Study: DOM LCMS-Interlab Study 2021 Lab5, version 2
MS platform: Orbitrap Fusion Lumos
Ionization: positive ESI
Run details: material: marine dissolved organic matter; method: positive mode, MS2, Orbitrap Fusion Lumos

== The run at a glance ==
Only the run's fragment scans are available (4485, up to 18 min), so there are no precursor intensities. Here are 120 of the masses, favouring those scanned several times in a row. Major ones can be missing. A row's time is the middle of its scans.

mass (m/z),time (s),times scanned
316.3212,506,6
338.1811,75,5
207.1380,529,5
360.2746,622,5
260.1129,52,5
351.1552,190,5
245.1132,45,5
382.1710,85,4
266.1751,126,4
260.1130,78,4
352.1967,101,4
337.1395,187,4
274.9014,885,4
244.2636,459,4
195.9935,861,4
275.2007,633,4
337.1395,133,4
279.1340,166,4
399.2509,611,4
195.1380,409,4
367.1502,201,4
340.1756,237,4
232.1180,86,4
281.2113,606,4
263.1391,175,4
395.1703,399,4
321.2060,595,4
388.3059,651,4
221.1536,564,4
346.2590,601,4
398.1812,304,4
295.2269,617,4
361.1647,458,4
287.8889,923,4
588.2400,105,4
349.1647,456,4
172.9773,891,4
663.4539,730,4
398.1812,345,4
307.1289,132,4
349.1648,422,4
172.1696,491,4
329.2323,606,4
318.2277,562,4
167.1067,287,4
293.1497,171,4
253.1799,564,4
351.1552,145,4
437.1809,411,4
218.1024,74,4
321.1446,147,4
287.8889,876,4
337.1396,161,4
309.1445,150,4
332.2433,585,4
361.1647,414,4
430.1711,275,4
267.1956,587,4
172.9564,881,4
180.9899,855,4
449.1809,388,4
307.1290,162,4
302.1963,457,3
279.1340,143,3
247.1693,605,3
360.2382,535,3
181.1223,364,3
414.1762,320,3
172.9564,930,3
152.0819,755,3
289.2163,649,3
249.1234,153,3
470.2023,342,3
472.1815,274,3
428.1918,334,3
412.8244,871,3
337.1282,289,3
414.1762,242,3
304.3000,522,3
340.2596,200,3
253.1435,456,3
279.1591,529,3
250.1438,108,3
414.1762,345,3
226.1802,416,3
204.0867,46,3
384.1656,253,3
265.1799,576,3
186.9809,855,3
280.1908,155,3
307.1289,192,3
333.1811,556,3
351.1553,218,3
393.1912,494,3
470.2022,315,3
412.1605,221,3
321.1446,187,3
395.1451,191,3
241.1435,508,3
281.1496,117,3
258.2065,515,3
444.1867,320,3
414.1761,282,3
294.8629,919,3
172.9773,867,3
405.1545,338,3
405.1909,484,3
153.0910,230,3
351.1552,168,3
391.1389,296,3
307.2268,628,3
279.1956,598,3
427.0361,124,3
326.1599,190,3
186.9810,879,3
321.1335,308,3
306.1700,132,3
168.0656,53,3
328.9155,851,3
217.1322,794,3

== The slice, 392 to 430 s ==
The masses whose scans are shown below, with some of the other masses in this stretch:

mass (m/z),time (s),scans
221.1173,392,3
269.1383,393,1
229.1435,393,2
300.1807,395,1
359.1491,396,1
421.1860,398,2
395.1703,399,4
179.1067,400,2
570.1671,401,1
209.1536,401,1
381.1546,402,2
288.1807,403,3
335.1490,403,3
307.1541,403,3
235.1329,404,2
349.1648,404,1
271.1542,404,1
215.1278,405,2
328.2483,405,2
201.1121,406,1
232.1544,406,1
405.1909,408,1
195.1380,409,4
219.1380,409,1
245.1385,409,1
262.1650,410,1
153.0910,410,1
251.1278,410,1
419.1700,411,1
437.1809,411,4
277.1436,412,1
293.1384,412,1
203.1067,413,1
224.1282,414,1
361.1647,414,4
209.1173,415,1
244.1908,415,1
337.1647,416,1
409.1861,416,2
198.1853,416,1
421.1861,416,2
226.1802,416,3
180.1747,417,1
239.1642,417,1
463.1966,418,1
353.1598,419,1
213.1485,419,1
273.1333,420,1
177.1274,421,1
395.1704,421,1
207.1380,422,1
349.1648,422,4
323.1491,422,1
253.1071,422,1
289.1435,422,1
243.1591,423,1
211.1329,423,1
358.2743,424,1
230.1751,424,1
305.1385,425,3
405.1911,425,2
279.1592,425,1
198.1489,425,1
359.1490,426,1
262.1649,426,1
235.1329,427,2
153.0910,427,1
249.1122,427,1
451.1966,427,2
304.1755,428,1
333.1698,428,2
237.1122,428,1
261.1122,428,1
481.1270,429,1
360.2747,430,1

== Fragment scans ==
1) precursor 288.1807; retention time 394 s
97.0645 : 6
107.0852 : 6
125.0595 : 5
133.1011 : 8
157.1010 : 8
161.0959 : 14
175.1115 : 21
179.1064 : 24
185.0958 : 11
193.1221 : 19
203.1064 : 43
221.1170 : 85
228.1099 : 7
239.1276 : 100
Ion formula C14H26NO5+; adduct and structure open. (p = 1.00).
Peak assignments:
97.0645 C6H9O+
107.0852 C8H11+
125.0595 C7H9O2+
133.1011 C10H13+
157.1010 C12H13+
161.0959 C11H13O+
175.1115 C12H15O+
179.1064 C11H15O2+
185.0958 C13H13O+
193.1221 C12H17O2+
203.1064 C13H15O2+
221.1170 C13H17O3+
239.1276 C13H19O4+

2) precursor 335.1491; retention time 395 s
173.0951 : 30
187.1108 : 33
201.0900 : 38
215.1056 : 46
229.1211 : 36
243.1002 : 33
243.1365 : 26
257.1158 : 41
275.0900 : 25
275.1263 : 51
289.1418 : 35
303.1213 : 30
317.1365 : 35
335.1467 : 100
Ion formula C18H23O6+; adduct and structure open. (p = 1.00).
Peak assignments:
173.0951 C12H13O+
187.1108 C13H15O+
201.0900 C13H13O2+
215.1056 C14H15O2+
229.1211 C15H17O2+
243.1002 C15H15O3+ (loss of C3H8O3)
275.0900 C15H15O5+ (loss of C3H8O)
303.1213 C17H19O5+ (loss of CH4O)
335.1467 C18H23O6+ precursor

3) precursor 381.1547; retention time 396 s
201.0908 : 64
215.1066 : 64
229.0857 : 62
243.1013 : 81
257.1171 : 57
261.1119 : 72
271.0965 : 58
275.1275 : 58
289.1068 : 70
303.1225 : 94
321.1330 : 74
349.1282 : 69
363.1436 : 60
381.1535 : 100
C19H25O8+; most likely C19H24O8 as [M+H]+. No structure assigned. (p = 0.94).
Peak assignments:
201.0908 C13H13O2+
215.1066 C14H15O2+
229.0857 C14H13O3+
243.1013 C15H15O3+
257.1171 C16H17O3+
261.1119 C15H17O4+
271.0965 C16H15O4+
275.1275 C16H19O4+
289.1068 C16H17O5+ (loss of C3H8O3)
303.1225 C17H19O5+ (loss of C2H6O3)
321.1330 C17H21O6+ (loss of C2H4O2)
349.1282 C18H21O7+ (loss of CH4O)
363.1436 C19H23O7+ (loss of H2O)
381.1535 C19H25O8+ precursor

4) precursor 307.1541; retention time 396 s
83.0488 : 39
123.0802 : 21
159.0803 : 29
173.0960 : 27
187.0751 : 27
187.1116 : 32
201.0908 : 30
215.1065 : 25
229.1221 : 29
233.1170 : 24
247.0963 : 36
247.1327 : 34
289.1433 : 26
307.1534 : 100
Ion formula C17H23O5+; adduct and structure open. (p = 1.00).
Peak assignments:
83.0488 C5H7O+
123.0802 C8H11O+
159.0803 C11H11O+
173.0960 C12H13O+
187.0751 C12H11O2+
187.1116 C13H15O+
201.0908 C13H13O2+
215.1065 C14H15O2+ (loss of C3H8O3)
229.1221 C15H17O2+ (loss of C2H6O3)
233.1170 C14H17O3+ (loss of C3H6O2)
247.0963 C14H15O4+ (loss of C3H8O)
247.1327 C15H19O3+ (loss of C2H4O2)
289.1433 C17H21O4+ (loss of H2O)
307.1534 C17H23O5+ precursor

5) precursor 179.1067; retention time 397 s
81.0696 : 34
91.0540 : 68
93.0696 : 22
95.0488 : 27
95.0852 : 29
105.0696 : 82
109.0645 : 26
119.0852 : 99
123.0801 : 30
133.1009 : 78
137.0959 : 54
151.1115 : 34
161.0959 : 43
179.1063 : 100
Ion formula C11H15O2+; adduct and structure open. (p = 1.00).
Peak assignments:
81.0696 C6H9+ (loss of C5H6O2)
91.0540 C7H7+ (loss of C4H8O2)
93.0696 C7H9+ (loss of C4H6O2)
95.0488 C6H7O+ (loss of C5H8O)
95.0852 C7H11+ (loss of C4H4O2)
105.0696 C8H9+ (loss of C3H6O2)
109.0645 C7H9O+ (loss of C4H6O)
119.0852 C9H11+ (loss of C2H4O2)
123.0801 C8H11O+ (loss of C3H4O)
133.1009 C10H13+ (loss of CH2O2)
137.0959 C9H13O+ (loss of C2H2O)
151.1115 C10H15O+ (loss of CO)
161.0959 C11H13O+ (loss of H2O)
179.1063 C11H15O2+ precursor

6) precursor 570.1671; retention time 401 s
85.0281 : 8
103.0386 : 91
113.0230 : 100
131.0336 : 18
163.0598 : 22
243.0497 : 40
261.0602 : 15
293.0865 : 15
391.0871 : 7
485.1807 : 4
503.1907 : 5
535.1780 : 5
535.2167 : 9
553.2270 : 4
C21H32NO17+; most likely C21H28O17 as [M+NH4]+. No structure assigned. (p = 0.89). Class: Carboxylic acids and derivatives.
Peak assignments:
85.0281 C4H5O2+
103.0386 C4H7O3+
113.0230 C5H5O3+
131.0336 C5H7O4+
163.0598 C6H11O5+
243.0497 C10H11O7+
261.0602 C10H13O8+
293.0865 C11H17O9+
391.0871 C15H19O12+

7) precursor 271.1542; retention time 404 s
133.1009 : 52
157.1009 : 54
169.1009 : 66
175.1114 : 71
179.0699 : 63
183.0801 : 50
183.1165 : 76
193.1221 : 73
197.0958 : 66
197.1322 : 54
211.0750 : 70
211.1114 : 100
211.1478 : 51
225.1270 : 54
C14H23O5+; most likely C14H22O5 as [M+H]+. No structure assigned. This scan alone may not settle the call. (p = 0.87).
Peak assignments:
133.1009 C10H13+
157.1009 C12H13+
169.1009 C13H13+
175.1114 C12H15O+
183.0801 C13H11O+
193.1221 C12H17O2+ (loss of C2H6O3)

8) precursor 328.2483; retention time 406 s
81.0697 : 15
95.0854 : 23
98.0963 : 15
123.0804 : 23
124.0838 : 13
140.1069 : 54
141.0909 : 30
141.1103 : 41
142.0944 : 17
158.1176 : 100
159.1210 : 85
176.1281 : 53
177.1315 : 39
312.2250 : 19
[M+H]+ of C18H33NO4; a weak lead is CC(C)CC1NC(=O)CCCCCCCC(C)OC(=O)CC1O or something close to it. (p = 0.60).
Peak assignments:
81.0697 C6H9+
95.0854 C7H11+
98.0963 C6H12N+
123.0804 C8H11O+
140.1069 C8H14NO+
141.0909 C8H13O2+
158.1176 C8H16NO2+
176.1281 C8H18NO3+

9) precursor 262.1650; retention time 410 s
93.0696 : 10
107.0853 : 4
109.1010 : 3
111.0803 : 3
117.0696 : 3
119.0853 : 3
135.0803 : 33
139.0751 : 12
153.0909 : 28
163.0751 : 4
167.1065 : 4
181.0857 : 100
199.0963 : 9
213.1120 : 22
C12H24NO5+; most likely C12H20O5 as [M+NH4]+. No structure assigned. (p = 0.98).
Peak assignments:
93.0696 C7H9+
135.0803 C9H11O+
139.0751 C8H11O2+
153.0909 C9H13O2+
181.0857 C10H13O3+
199.0963 C10H15O4+
213.1120 C11H17O4+

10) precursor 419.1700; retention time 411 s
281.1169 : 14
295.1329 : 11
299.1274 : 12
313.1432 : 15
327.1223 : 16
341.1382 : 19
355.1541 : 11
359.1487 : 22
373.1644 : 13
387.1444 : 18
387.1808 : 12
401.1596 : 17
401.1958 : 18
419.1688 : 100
Ion formula C22H27O8+; adduct and structure open. (p = 1.00).
Peak assignments:
281.1169 C18H17O3+
295.1329 C19H19O3+
299.1274 C18H19O4+
313.1432 C19H21O4+
327.1223 C19H19O5+ (loss of C3H8O3)
341.1382 C20H21O5+ (loss of C2H6O3)
355.1541 C21H23O5+ (loss of CH2O2 + H2O)
359.1487 C20H23O6+ (loss of C2H4O2)
373.1644 C21H25O6+ (loss of CH2O2)
401.1596 C22H25O7+ (loss of H2O)
419.1688 C22H27O8+ precursor

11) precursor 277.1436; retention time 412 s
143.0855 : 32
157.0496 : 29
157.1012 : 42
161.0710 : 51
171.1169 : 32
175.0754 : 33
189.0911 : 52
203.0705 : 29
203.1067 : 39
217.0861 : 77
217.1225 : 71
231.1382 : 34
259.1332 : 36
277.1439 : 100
Ion formula C16H21O4+; adduct and structure open. (p = 1.00).
Peak assignments:
143.0855 C11H11+
157.0496 C7H9O4+
157.1012 C12H13+
171.1169 C13H15+
175.0754 C11H11O2+
189.0911 C12H13O2+ (loss of C4H8O2)
203.0705 C12H11O3+ (loss of C4H10O)
203.1067 C13H15O2+ (loss of C3H6O2)
217.0861 C13H13O3+ (loss of C3H8O)
217.1225 C14H17O2+ (loss of C2H4O2)
231.1382 C15H19O2+ (loss of CH2O2)
259.1332 C16H19O3+ (loss of H2O)
277.1439 C16H21O4+ precursor

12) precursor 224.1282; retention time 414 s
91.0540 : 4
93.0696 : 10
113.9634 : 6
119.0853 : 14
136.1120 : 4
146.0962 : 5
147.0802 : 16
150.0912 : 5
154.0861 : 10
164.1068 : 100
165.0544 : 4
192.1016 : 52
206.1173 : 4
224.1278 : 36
Ion formula C12H18NO3+; adduct and structure open. (p = 1.00).
Peak assignments:
91.0540 C7H7+
93.0696 C7H9+
119.0853 C9H11+
146.0962 C10H12N+ (loss of C2H6O3)
147.0802 C10H11O+ (loss of C2H7NO2)
150.0912 C9H12NO+ (loss of C3H6O2)
154.0861 C8H12NO2+ (loss of C4H6O)
164.1068 C10H14NO+ (loss of C2H4O2)
192.1016 C11H14NO2+ (loss of CH4O)
206.1173 C12H16NO2+ (loss of H2O)
224.1278 C12H18NO3+ precursor

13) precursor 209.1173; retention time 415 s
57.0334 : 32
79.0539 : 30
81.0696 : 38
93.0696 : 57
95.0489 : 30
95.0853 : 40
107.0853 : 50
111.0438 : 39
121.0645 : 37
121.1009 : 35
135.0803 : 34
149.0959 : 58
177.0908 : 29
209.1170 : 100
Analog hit: Dihydrojasmonic Acid | CCCCCC1C(=O)CCC1CC(=O)O | [M+H-2H2O]+ | delta +31.9898 | +O2. Ion formula C12H17O3+. The formula is firmer than the structure.
Peak assignments:
57.0334 C3H5O+
79.0539 C6H7+
81.0696 C6H9+
93.0696 C7H9+
95.0489 C6H7O+
95.0853 C7H11+
107.0853 C8H11+
111.0438 C6H7O2+ (loss of C6H10O)
121.0645 C8H9O+ (loss of C4H8O2)
121.1009 C9H13+ (loss of C3H4O3)
135.0803 C9H11O+ (loss of C3H6O2)
149.0959 C10H13O+ (loss of C2H4O2)
209.1170 C12H17O3+ precursor

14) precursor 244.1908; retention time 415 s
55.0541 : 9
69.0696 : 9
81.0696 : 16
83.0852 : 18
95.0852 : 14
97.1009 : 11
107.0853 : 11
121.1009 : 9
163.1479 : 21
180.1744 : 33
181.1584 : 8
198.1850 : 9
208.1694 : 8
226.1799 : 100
C13H26NO3+; most likely C13H25NO3 as [M+H]+. No structure assigned. (p = 0.99). Class: Fatty Acyls.
Peak assignments:
55.0541 C4H7+
69.0696 C5H9+
81.0696 C6H9+
83.0852 C6H11+
95.0852 C7H11+
97.1009 C7H13+
107.0853 C8H11+
121.1009 C9H13+
163.1479 C12H19+
180.1744 C12H22N+ (loss of CH2O2 + H2O)
181.1584 C12H21O+ (loss of CH5NO2)
198.1850 C12H24NO+ (loss of CH2O2)
208.1694 C13H22NO+ (loss of 2 H2O)
226.1799 C13H24NO2+ (loss of H2O)
Candidates for C13H25NO3 [M+H]+, with the chance of each:
13-amino-13-oxotridecanoic acid, NC(=O)CCCCCCCCCCCC(=O)O (in silico) 21%
none of these 79%

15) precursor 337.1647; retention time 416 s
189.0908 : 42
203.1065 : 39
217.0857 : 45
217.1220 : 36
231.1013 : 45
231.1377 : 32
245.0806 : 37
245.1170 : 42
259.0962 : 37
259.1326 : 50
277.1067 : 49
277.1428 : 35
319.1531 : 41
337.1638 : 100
C18H25O6+; most likely C18H24O6 as [M+H]+. No structure assigned. (p = 0.86).
Peak assignments:
189.0908 C12H13O2+
203.1065 C13H15O2+
217.0857 C13H13O3+
217.1220 C14H17O2+
231.1013 C14H15O3+
231.1377 C15H19O2+
245.1170 C15H17O3+ (loss of C3H8O3)
259.0962 C15H15O4+
259.1326 C16H19O3+ (loss of C2H6O3)
277.1067 C15H17O5+ (loss of C3H8O)
277.1428 C16H21O4+ (loss of C2H4O2)
319.1531 C18H23O5+ (loss of H2O)
337.1638 C18H25O6+ precursor

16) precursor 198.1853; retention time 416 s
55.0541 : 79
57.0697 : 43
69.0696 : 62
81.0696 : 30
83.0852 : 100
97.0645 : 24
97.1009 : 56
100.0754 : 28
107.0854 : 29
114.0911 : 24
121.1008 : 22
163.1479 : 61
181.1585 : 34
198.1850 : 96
Ion formula C12H24NO+; adduct and structure open. (p = 1.00).
Peak assignments:
55.0541 C4H7+
57.0697 C4H9+
69.0696 C5H9+
81.0696 C6H9+
83.0852 C6H11+
97.0645 C6H9O+
97.1009 C7H13+
100.0754 C5H10NO+ (loss of C7H14)
107.0854 C8H11+
114.0911 C6H12NO+ (loss of C6H12)
121.1008 C9H13+
163.1479 C12H19+ (loss of H2O + NH3)
181.1585 C12H21O+ (loss of NH3)
198.1850 C12H24NO+ precursor

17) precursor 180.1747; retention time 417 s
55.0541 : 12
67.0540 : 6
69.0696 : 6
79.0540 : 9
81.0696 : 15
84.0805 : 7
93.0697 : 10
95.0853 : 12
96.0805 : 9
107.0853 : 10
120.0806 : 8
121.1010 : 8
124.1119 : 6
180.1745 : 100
Ion formula C12H22N+; adduct and structure open. (p = 1.00).
Peak assignments:
55.0541 C4H7+
67.0540 C5H7+
69.0696 C5H9+
79.0540 C6H7+
81.0696 C6H9+ (loss of C6H13N)
84.0805 C5H10N+ (loss of C7H12)
93.0697 C7H9+ (loss of C5H13N)
95.0853 C7H11+ (loss of C5H11N)
96.0805 C6H10N+ (loss of C6H12)
107.0853 C8H11+ (loss of C4H11N)
121.1010 C9H13+ (loss of C3H9N)
124.1119 C8H14N+ (loss of C4H8)
180.1745 C12H22N+ precursor

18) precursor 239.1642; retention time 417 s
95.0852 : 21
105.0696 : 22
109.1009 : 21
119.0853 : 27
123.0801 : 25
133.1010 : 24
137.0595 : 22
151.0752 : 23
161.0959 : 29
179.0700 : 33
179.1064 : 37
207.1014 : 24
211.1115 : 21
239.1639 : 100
Ion formula C14H23O3+; adduct and structure open. (p = 0.98).
Peak assignments:
95.0852 C7H11+
105.0696 C8H9+
109.1009 C8H13+
119.0853 C9H11+
123.0801 C8H11O+
133.1010 C10H13+
137.0595 C8H9O2+
151.0752 C9H11O2+ (loss of C5H12O)
161.0959 C11H13O+
179.1064 C11H15O2+ (loss of C3H8O)
239.1639 C14H23O3+ precursor

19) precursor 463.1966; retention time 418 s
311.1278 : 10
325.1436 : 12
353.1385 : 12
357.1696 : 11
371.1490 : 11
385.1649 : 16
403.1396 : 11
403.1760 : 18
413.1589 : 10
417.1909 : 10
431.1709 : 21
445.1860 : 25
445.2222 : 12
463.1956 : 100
C24H31O9+; most likely C24H30O9 as [M+H]+. No structure assigned. (p = 0.83).
Peak assignments:
311.1278 C19H19O4+
325.1436 C20H21O4+
353.1385 C21H21O5+
357.1696 C21H25O5+
371.1490 C21H23O6+ (loss of C3H8O3)
385.1649 C22H25O6+ (loss of C2H6O3)
413.1589 C23H25O7+
417.1909 C23H29O7+ (loss of CH2O2)
445.1860 C24H29O8+ (loss of H2O)
463.1956 C24H31O9+ precursor

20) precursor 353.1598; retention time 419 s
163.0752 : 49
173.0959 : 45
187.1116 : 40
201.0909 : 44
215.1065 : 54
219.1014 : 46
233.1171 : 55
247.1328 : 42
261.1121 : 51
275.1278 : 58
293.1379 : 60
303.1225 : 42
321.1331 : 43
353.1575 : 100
C18H25O7+; most likely C18H24O7 as [M+H]+. No structure assigned. (p = 0.86).
Peak assignments:
163.0752 C10H11O2+
173.0959 C12H13O+
187.1116 C13H15O+
201.0909 C13H13O2+
215.1065 C14H15O2+
219.1014 C13H15O3+
233.1171 C14H17O3+
247.1328 C15H19O3+
261.1121 C15H17O4+ (loss of C3H8O3)
275.1278 C16H19O4+ (loss of C2H6O3)
293.1379 C16H21O5+ (loss of C2H4O2)
303.1225 C17H19O5+
321.1331 C17H21O6+ (loss of CH4O)
353.1575 C18H25O7+ precursor

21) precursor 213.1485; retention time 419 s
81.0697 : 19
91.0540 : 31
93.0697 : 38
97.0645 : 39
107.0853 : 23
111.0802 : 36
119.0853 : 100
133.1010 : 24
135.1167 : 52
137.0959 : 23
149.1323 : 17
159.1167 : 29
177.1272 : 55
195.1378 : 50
C12H21O3+; most likely C12H20O3 as [M+H]+. No structure assigned. (p = 0.87).
Peak assignments:
81.0697 C6H9+
91.0540 C7H7+
93.0697 C7H9+
97.0645 C6H9O+
107.0853 C8H11+
111.0802 C7H11O+
119.0853 C9H11+
133.1010 C10H13+
135.1167 C10H15+ (loss of C2H6O3)
137.0959 C9H13O+ (loss of C3H8O2)
149.1323 C11H17+ (loss of CH2O2 + H2O)
159.1167 C12H15+ (loss of 3 H2O)
177.1272 C12H17O+ (loss of 2 H2O)
195.1378 C12H19O2+ (loss of H2O)

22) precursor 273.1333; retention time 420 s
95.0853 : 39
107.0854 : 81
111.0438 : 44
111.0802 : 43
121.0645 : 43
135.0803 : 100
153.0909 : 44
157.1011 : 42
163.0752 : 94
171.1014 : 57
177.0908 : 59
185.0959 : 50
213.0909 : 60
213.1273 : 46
C13H21O6+; most likely C13H20O6 as [M+H]+. No structure assigned. (p = 0.97).
Peak assignments:
95.0853 C7H11+
107.0854 C8H11+
111.0438 C6H7O2+
111.0802 C7H11O+
121.0645 C8H9O+
135.0803 C9H11O+
153.0909 C9H13O2+
157.1011 C12H13+
163.0752 C10H11O2+
171.1014 C9H15O3+
177.0908 C11H13O2+

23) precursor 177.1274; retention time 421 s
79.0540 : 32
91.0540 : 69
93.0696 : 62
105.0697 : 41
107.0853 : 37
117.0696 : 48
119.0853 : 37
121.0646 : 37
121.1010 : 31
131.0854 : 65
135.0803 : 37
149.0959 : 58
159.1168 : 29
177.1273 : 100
Elutes with scan 21, and together they fit one molecule, C12H20O3, as [M+H]+ there and [M+H-2H2O]+ here. The ion is then C12H17O+.
Peak assignments:
79.0540 C6H7+ (loss of C6H10O)
91.0540 C7H7+ (loss of C5H10O)
93.0696 C7H9+ (loss of C5H8O)
105.0697 C8H9+ (loss of C4H8O)
107.0853 C8H11+ (loss of C4H6O)
117.0696 C9H9+ (loss of C3H8O)
119.0853 C9H11+ (loss of C3H6O)
121.0646 C8H9O+ (loss of C4H8)
121.1010 C9H13+ (loss of C3H4O)
131.0854 C10H11+ (loss of C2H6O)
135.0803 C9H11O+ (loss of C3H6)
149.0959 C10H13O+ (loss of C2H4)
159.1168 C12H15+ (loss of H2O)
177.1273 C12H17O+ precursor

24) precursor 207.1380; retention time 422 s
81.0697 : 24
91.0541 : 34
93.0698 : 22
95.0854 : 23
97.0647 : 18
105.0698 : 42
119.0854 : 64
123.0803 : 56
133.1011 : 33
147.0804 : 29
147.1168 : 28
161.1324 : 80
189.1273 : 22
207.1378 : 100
Ion formula C13H19O2+; adduct and structure open. (p = 1.00).
Peak assignments:
81.0697 C6H9+
91.0541 C7H7+
93.0698 C7H9+
95.0854 C7H11+
97.0647 C6H9O+
105.0698 C8H9+
119.0854 C9H11+ (loss of C4H8O2)
123.0803 C8H11O+ (loss of C5H8O)
133.1011 C10H13+ (loss of C3H6O2)
147.0804 C10H11O+ (loss of C3H8O)
147.1168 C11H15+ (loss of C2H4O2)
161.1324 C12H17+ (loss of CH2O2)
189.1273 C13H17O+ (loss of H2O)
207.1378 C13H19O2+ precursor

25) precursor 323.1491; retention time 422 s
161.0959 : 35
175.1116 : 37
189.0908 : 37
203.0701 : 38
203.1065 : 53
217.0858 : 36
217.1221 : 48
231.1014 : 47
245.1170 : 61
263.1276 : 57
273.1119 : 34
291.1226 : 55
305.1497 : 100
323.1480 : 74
C17H23O6+; most likely C17H22O6 as [M+H]+. No structure assigned. (p = 0.86).
Peak assignments:
161.0959 C11H13O+
175.1116 C12H15O+
189.0908 C12H13O2+
203.0701 C12H11O3+
203.1065 C13H15O2+
217.0858 C13H13O3+
217.1221 C14H17O2+
231.1014 C14H15O3+ (loss of C3H8O3)
245.1170 C15H17O3+ (loss of C2H6O3)
263.1276 C15H19O4+ (loss of C2H4O2)
273.1119 C16H17O4+
291.1226 C16H19O5+ (loss of CH4O)
323.1480 C17H23O6+ precursor

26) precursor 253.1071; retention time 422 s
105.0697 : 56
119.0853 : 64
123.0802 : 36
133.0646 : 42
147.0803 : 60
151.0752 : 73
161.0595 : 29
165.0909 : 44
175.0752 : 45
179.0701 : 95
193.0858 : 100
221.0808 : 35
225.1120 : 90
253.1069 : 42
Ion formula C13H17O5+; adduct and structure open. (p = 1.00).
Peak assignments:
105.0697 C8H9+
119.0853 C9H11+
123.0802 C8H11O+
133.0646 C9H9O+
147.0803 C10H11O+
151.0752 C9H11O2+
161.0595 C10H9O2+ (loss of C3H8O3)
165.0909 C10H13O2+ (loss of C3H4O3)
175.0752 C11H11O2+ (loss of C2H6O3)
179.0701 C10H11O3+ (loss of C3H6O2)
193.0858 C11H13O3+ (loss of C2H4O2)
221.0808 C12H13O4+ (loss of CH4O)
225.1120 C12H17O4+ (loss of CO)
253.1069 C13H17O5+ precursor

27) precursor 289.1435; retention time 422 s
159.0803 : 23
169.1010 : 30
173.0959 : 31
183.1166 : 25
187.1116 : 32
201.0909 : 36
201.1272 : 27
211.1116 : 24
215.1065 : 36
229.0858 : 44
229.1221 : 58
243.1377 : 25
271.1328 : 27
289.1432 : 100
Ion formula C17H21O4+; adduct and structure open. (p = 1.00).
Peak assignments:
159.0803 C11H11O+
169.1010 C13H13+
173.0959 C12H13O+
183.1166 C14H15+
187.1116 C13H15O+
201.0909 C13H13O2+ (loss of C4H8O2)
201.1272 C14H17O+ (loss of C3H4O3)
211.1116 C15H15O+ (loss of C2H6O3)
215.1065 C14H15O2+ (loss of C3H6O2)
229.0858 C14H13O3+ (loss of C3H8O)
229.1221 C15H17O2+ (loss of C2H4O2)
243.1377 C16H19O2+ (loss of CH2O2)
271.1328 C17H19O3+ (loss of H2O)
289.1432 C17H21O4+ precursor

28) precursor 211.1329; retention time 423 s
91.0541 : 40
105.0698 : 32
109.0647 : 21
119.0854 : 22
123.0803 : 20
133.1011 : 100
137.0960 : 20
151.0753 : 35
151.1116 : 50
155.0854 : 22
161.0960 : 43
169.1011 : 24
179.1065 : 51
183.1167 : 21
Ion formula C12H19O3+; adduct and structure open. (p = 1.00).
Peak assignments:
91.0541 C7H7+
105.0698 C8H9+
109.0647 C7H9O+
119.0854 C9H11+ (loss of C3H8O3)
123.0803 C8H11O+ (loss of C4H8O2)
133.1011 C10H13+ (loss of C2H6O3)
137.0960 C9H13O+ (loss of C3H6O2)
151.0753 C9H11O2+ (loss of C3H8O)
151.1116 C10H15O+ (loss of C2H4O2)
161.0960 C11H13O+
179.1065 C11H15O2+ (loss of CH4O)

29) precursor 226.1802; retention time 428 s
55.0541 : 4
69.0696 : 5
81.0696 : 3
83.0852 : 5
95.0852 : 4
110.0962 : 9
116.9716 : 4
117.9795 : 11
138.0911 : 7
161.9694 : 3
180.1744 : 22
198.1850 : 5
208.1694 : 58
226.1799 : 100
This mass peaks at the same time as that of scan 14, and the two masses fit one molecule, C13H25NO3, as [M+H]+ there and [M+H-H2O]+ here. That would make the ion C13H24NO2+.
Peak assignments:
55.0541 C4H7+
69.0696 C5H9+
81.0696 C6H9+
83.0852 C6H11+
95.0852 C7H11+
110.0962 C7H12N+
138.0911 C8H12NO+ (loss of C5H12O)
180.1744 C12H22N+ (loss of CH2O2)
198.1850 C12H24NO+ (loss of CO)
208.1694 C13H22NO+ (loss of H2O)
226.1799 C13H24NO2+ precursor

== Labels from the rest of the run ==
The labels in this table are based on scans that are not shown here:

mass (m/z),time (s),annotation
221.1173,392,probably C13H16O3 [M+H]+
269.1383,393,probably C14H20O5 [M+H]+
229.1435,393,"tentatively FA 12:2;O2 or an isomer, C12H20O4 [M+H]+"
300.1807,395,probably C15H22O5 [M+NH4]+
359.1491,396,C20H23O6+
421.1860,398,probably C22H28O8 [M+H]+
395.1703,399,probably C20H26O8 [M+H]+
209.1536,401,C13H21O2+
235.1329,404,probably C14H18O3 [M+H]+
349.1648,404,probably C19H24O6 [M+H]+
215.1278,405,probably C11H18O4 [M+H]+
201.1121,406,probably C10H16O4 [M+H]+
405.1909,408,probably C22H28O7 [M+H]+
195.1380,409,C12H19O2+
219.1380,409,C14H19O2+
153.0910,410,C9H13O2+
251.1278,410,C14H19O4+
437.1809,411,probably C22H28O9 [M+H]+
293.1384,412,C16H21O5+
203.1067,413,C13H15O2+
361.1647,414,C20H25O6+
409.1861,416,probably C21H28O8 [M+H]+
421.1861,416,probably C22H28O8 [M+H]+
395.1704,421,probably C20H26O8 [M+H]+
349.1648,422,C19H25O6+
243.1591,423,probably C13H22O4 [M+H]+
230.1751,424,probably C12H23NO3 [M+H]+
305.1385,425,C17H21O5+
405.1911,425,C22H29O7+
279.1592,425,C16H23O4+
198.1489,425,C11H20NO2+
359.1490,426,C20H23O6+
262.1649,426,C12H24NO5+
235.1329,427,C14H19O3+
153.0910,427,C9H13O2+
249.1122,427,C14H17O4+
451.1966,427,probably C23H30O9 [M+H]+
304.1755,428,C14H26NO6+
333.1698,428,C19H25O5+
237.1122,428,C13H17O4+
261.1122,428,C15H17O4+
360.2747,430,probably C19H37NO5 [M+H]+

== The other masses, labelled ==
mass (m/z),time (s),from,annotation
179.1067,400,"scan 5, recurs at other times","C11H15O2+ (perhaps background, or a peak's tail)"
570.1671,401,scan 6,probably C21H28O17 [M+NH4]+
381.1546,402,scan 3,probably C19H24O8 [M+H]+
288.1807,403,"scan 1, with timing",probably [M+NH4]+ of the molecule that gives 271.1542 (C14H22O5)
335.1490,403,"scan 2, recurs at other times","C18H23O6+ (perhaps background, or a peak's tail)"
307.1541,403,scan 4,C17H23O5+
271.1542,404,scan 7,probably C14H22O5 [M+H]+
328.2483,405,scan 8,"tentatively CC(C)CC1NC(=O)CCCCCCCC(C)OC(=O)CC1O or an isomer, C18H33NO4 [M+H]+"
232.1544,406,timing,probably [M+NH4]+ of the molecule that gives 215.1278 (C11H18O4)
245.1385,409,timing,probably [M+H]+ of the molecule that gives 262.1650 (C12H20O5)
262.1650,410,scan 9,probably C12H20O5 [M+NH4]+
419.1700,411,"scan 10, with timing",probably [M+H-H2O]+ of the molecule that gives 437.1809 (C22H28O9)
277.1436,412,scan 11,C16H21O4+
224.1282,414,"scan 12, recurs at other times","C12H18NO3+ (perhaps background, or a peak's tail)"
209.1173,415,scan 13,C12H17O3+
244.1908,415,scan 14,probably C13H25NO3 [M+H]+
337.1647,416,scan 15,probably C18H24O6 [M+H]+
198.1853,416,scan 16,C12H24NO+
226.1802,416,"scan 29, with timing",probably [M+H-H2O]+ of the molecule that gives 244.1908 (C13H25NO3)
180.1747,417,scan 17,C12H22N+
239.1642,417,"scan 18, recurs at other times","C14H23O3+ (perhaps background, or a peak's tail)"
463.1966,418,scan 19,probably C24H30O9 [M+H]+
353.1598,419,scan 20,probably C18H24O7 [M+H]+
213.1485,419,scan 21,probably C12H20O3 [M+H]+
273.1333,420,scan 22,probably C13H20O6 [M+H]+
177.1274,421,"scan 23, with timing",probably [M+H-2H2O]+ of the molecule that gives 213.1485 (C12H20O3)
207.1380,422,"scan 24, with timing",probably [M+H-2H2O]+ of the molecule that gives 243.1591 (C13H22O4)
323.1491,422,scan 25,probably C17H22O6 [M+H]+
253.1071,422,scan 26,C13H17O5+
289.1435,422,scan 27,C17H21O4+
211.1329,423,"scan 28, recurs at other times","C12H19O3+ (perhaps background, or a peak's tail)"
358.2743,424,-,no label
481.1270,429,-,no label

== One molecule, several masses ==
- At 404 s, 2 masses probably come from one molecule, C14H22O5: 271.1542 [M+H]+ and 288.1807 [M+NH4]+.
- At 405 s, 2 masses probably come from one molecule, C11H18O4: 215.1278 [M+H]+ and 232.1544 [M+NH4]+.
- At 410 s, 2 masses probably come from one molecule, C12H20O5: 262.1650 [M+NH4]+ and 245.1385 [M+H]+.
- At 411 s, 2 masses probably come from one molecule, C22H28O9: 437.1809 [M+H]+ and 419.1700 [M+H-H2O]+.
- At 415 s, 2 masses probably come from one molecule, C13H25NO3: 244.1908 [M+H]+ and 226.1802 [M+H-H2O]+.
- At 419 s, 2 masses probably come from one molecule, C12H20O3: 213.1485 [M+H]+ and 177.1274 [M+H-2H2O]+.
- At 423 s, 2 masses probably come from one molecule, C13H22O4: 243.1591 [M+H]+ and 207.1380 [M+H-2H2O]+.